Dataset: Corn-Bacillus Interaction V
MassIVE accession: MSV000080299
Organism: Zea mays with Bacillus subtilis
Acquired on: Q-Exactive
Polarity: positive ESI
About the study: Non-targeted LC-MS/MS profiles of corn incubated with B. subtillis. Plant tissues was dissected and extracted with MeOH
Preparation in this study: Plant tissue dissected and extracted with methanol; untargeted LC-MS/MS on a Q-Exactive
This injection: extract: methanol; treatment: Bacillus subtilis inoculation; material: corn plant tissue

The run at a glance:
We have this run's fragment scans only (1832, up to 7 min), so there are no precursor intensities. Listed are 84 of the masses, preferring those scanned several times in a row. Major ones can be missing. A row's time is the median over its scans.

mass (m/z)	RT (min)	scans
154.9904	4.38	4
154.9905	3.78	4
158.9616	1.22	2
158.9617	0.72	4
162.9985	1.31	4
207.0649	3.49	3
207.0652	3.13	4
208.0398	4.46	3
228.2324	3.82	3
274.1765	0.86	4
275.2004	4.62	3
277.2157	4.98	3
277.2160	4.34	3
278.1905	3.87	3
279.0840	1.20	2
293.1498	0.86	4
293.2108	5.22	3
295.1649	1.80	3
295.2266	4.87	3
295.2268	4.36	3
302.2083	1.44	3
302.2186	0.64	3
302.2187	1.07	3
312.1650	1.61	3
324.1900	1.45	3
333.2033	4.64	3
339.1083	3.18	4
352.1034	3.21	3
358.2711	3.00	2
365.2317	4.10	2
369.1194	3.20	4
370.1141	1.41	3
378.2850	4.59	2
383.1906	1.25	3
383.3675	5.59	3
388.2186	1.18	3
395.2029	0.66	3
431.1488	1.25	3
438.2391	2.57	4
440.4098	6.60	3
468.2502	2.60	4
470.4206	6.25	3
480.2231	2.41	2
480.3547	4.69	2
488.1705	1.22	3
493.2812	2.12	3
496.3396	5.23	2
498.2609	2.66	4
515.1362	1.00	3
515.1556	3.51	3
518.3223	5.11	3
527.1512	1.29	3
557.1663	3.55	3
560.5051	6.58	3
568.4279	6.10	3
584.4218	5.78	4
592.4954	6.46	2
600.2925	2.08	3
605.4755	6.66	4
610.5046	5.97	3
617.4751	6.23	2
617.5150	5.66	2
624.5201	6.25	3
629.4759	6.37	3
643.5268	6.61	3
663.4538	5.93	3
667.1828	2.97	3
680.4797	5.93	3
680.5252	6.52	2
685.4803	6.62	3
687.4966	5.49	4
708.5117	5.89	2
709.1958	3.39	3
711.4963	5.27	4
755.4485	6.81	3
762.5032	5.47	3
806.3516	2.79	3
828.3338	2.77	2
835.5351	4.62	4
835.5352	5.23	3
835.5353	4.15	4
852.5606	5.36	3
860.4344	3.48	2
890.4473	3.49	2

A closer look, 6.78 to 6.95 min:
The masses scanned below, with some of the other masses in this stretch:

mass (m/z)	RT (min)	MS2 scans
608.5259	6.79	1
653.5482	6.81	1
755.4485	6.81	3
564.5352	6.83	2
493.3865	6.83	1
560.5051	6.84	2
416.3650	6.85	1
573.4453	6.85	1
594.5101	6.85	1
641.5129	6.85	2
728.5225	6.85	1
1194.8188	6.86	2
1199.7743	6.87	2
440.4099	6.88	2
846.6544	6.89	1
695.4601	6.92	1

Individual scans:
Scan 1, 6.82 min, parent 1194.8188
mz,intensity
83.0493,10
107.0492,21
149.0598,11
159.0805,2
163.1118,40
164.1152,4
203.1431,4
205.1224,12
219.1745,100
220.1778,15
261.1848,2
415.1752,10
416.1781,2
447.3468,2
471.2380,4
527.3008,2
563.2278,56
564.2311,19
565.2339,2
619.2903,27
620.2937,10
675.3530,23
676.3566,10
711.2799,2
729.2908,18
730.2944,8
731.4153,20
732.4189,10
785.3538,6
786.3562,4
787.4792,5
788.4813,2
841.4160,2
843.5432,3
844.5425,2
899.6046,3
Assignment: Likely Antioxidant 1010, CC(C)(C)c1cc(CCC(=O)OCC(COC(=O)CCc2cc(C(C)(C)C)c(O)c(C(C)(C)C)c2)(COC(=O)CCc2cc(C(C)(C)C)c(O)c(C(C)(C)C)c2)COC(=O)CCc2cc(C(C)(C)C)c(O)c(C(C)(C)C)c2)cc(C(C)(C)C)c1O (C73H108O12, [M+NH4]+).
Structure candidates for C73H108O12 [M+NH4]+, most likely first: Antioxidant 1010, CC(C)(C)c1cc(CCC(=O)OCC(COC(=O)CCc2cc(C(C)(C)C)c(O)c(C(C)(C)C)c2)(COC(=O)CCc2cc(C(C)(C)C)c(O)c(C(C)(C)C)c2)COC(=O)CCc2cc(C(C)(C)C)c(O)c(C(C)(C)C)c2)cc(C(C)(C)C)c1O: 0.84; something else: 0.16
Assigned peaks: m/z 83.0493 C5H7O+; m/z 107.0492 C7H7O+ hydroxybenzyl; m/z 149.0598 C9H9O2+; m/z 163.1118 C11H15O+; m/z 203.1431 C14H19O+; m/z 205.1224 C13H17O2+; m/z 219.1745 C15H23O+; m/z 415.1752 C23H27O7+; m/z 675.3530 C40H51O9+; m/z 729.2908 C41H45O12+; m/z 731.4153 C44H59O9+; m/z 785.3538 C45H53O12+; m/z 787.4792 C48H67O9+

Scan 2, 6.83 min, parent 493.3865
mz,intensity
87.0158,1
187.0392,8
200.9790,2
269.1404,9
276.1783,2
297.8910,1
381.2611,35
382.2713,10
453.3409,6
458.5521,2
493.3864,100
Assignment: Tentative composition C28H54NaO5+. A better scan would help confirm this.
Structure candidates for C28H54O5 [M+Na]+, most likely first: hexadecyl 2-(2-octan-4-yloxy-2-oxoethoxy)acetate, CCCCCCCCCCCCCCCCOC(=O)COCC(=O)OC(CCC)CCCC: 0.10; something else: 0.90
Assigned peaks: m/z 381.2611 C20H38NaO5+; m/z 493.3864 C28H54NaO5+ precursor

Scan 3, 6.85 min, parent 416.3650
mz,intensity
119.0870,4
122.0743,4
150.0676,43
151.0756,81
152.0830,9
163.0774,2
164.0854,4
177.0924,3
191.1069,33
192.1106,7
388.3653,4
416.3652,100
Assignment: Ranked ion formulas (unconfirmed): C24H51NO2P+ 0.11.

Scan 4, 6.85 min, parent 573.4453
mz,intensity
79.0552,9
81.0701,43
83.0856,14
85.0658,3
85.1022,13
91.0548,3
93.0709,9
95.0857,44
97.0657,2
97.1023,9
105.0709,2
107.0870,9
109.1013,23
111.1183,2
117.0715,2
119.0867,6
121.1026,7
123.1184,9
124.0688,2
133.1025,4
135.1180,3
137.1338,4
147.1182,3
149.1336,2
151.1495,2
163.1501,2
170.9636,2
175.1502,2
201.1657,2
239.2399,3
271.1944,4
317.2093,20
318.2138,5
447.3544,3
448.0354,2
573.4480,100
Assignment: Tentative composition C34H62NaO5+.
Assigned peaks: m/z 79.0552 C6H7+; m/z 81.0701 C6H9+; m/z 83.0856 C6H11+; m/z 85.0658 C5H9O+; m/z 85.1022 C6H13+; m/z 91.0548 C7H7+; m/z 93.0709 C7H9+; m/z 95.0857 C7H11+; m/z 97.0657 C6H9O+; m/z 97.1023 C7H13+; m/z 109.1013 C8H13+; m/z 119.0867 C9H11+; m/z 135.1180 C10H15+; m/z 149.1336 C11H17+; m/z 317.2093 C18H30NaO3+; m/z 573.4480 C34H62NaO5+ precursor

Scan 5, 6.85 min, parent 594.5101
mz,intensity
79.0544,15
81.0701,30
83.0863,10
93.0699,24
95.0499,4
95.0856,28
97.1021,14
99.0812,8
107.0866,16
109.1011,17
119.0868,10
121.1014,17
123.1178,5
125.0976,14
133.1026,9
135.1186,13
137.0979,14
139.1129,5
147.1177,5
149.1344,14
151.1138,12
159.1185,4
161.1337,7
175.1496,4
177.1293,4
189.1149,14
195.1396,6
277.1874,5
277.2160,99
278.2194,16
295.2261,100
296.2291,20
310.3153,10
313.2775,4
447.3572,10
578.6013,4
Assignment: Likely formula C36H64O5 ([M+NH4]+, ion C36H68NO5+).
Assigned peaks: m/z 79.0544 C6H7+; m/z 81.0701 C6H9+; m/z 83.0863 C6H11+; m/z 93.0699 C7H9+; m/z 95.0499 C6H7O+; m/z 95.0856 C7H11+; m/z 97.1021 C7H13+; m/z 99.0812 C6H11O+; m/z 107.0866 C8H11+; m/z 109.1011 C8H13+; m/z 121.1014 C9H13+; m/z 123.1178 C9H15+; m/z 139.1129 C9H15O+; m/z 147.1177 C11H15+; m/z 161.1337 C12H17+; m/z 189.1149 C12H15NO+•; m/z 277.2160 C18H29O2+; m/z 295.2261 C18H31O3+

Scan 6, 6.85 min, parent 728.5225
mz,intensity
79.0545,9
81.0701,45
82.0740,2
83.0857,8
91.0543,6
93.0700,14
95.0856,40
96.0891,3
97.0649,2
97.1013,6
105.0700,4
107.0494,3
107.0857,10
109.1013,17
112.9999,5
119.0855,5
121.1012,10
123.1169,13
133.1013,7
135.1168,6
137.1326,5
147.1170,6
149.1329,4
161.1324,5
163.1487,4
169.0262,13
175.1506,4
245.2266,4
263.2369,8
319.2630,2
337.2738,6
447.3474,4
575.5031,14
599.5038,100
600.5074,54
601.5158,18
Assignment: Likely CCCCCC=CCC=CCCCCCCCC(=O)OCC(COP(=O)(O)OC)OC(=O)CCCCCCCC=CCC=CCCCCC or a close isomer (C40H71O8P, [M+NH4]+).
Assigned peaks: m/z 79.0545 C6H7+; m/z 81.0701 C6H9+; m/z 83.0857 C6H11+; m/z 91.0543 C7H7+; m/z 93.0700 C7H9+; m/z 95.0856 C7H11+; m/z 97.1013 C7H13+; m/z 105.0700 C8H9+; m/z 107.0857 C8H11+; m/z 109.1013 C8H13+; m/z 112.9999 CH6O4P+; m/z 119.0855 C9H11+; m/z 121.1012 C9H13+; m/z 123.1169 C9H15+; m/z 133.1013 C10H13+; m/z 135.1168 C10H15+; m/z 137.1326 C10H17+; m/z 147.1170 C11H15+; m/z 149.1329 C11H17+; m/z 161.1324 C12H17+; m/z 169.0262 C4H10O5P+; m/z 263.2369 C18H31O+; m/z 337.2738 C21H37O3+; m/z 447.3474 C28H47O4+; m/z 575.5031 C37H67O4+; m/z 599.5038 C39H67O4+; m/z 601.5158 C39H69O4+

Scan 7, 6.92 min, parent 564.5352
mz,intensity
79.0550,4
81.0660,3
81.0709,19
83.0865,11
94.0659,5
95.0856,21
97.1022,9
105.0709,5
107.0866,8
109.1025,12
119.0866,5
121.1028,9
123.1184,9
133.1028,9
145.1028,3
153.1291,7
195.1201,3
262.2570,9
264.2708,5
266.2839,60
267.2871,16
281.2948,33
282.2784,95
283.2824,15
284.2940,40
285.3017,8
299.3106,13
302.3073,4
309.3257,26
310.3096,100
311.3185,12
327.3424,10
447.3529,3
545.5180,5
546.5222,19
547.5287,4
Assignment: Tentatively the lipid Cer 36:2;O2 (C36H69NO3, [M+H]+).
Assigned peaks: m/z 79.0550 C6H7+; m/z 81.0709 C6H9+; m/z 83.0865 C6H11+; m/z 94.0659 C6H8N+; m/z 95.0856 C7H11+; m/z 97.1022 C7H13+; m/z 105.0709 C8H9+; m/z 107.0866 C8H11+; m/z 119.0866 C9H11+; m/z 266.2839 C18H36N+; m/z 282.2784 C18H36NO+; m/z 284.2940 C18H38NO+; m/z 310.3096 C20H40NO+; m/z 546.5222 C36H68NO2+ loss of H2O

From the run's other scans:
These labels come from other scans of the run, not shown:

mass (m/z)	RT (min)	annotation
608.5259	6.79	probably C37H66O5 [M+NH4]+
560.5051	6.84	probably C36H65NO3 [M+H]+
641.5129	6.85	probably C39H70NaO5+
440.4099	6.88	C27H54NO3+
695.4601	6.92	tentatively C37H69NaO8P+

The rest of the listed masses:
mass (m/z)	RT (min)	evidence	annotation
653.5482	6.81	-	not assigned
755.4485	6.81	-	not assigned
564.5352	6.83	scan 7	tentatively Cer 36:2;O2, C36H69NO3 [M+H]+
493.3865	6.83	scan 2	tentatively C28H54NaO5+
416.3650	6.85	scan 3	not assigned
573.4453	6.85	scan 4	tentatively C34H62NaO5+
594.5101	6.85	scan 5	probably C36H64O5 [M+NH4]+
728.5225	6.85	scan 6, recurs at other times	likely CCCCCC=CCC=CCCCCCCCC(=O)OCC(COP(=O)(O)OC)OC(=O)CCCCCCCC=CCC=CCCCCC or an isomer, C40H71O8P [M+NH4]+ (perhaps background, or a peak's tail)
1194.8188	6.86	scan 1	likely Antioxidant 1010, C73H108O12 [M+NH4]+, usually a lab contaminant
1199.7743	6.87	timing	probably [M+Na]+ of the molecule that gives 1194.8188 (likely Antioxidant 1010), usually a lab contaminant
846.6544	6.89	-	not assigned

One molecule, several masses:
- At 6.86 min, 2 masses probably come from one molecule, likely Antioxidant 1010 (C73H108O12), usually a lab contaminant: 1194.8188 [M+NH4]+ and 1199.7743 [M+Na]+.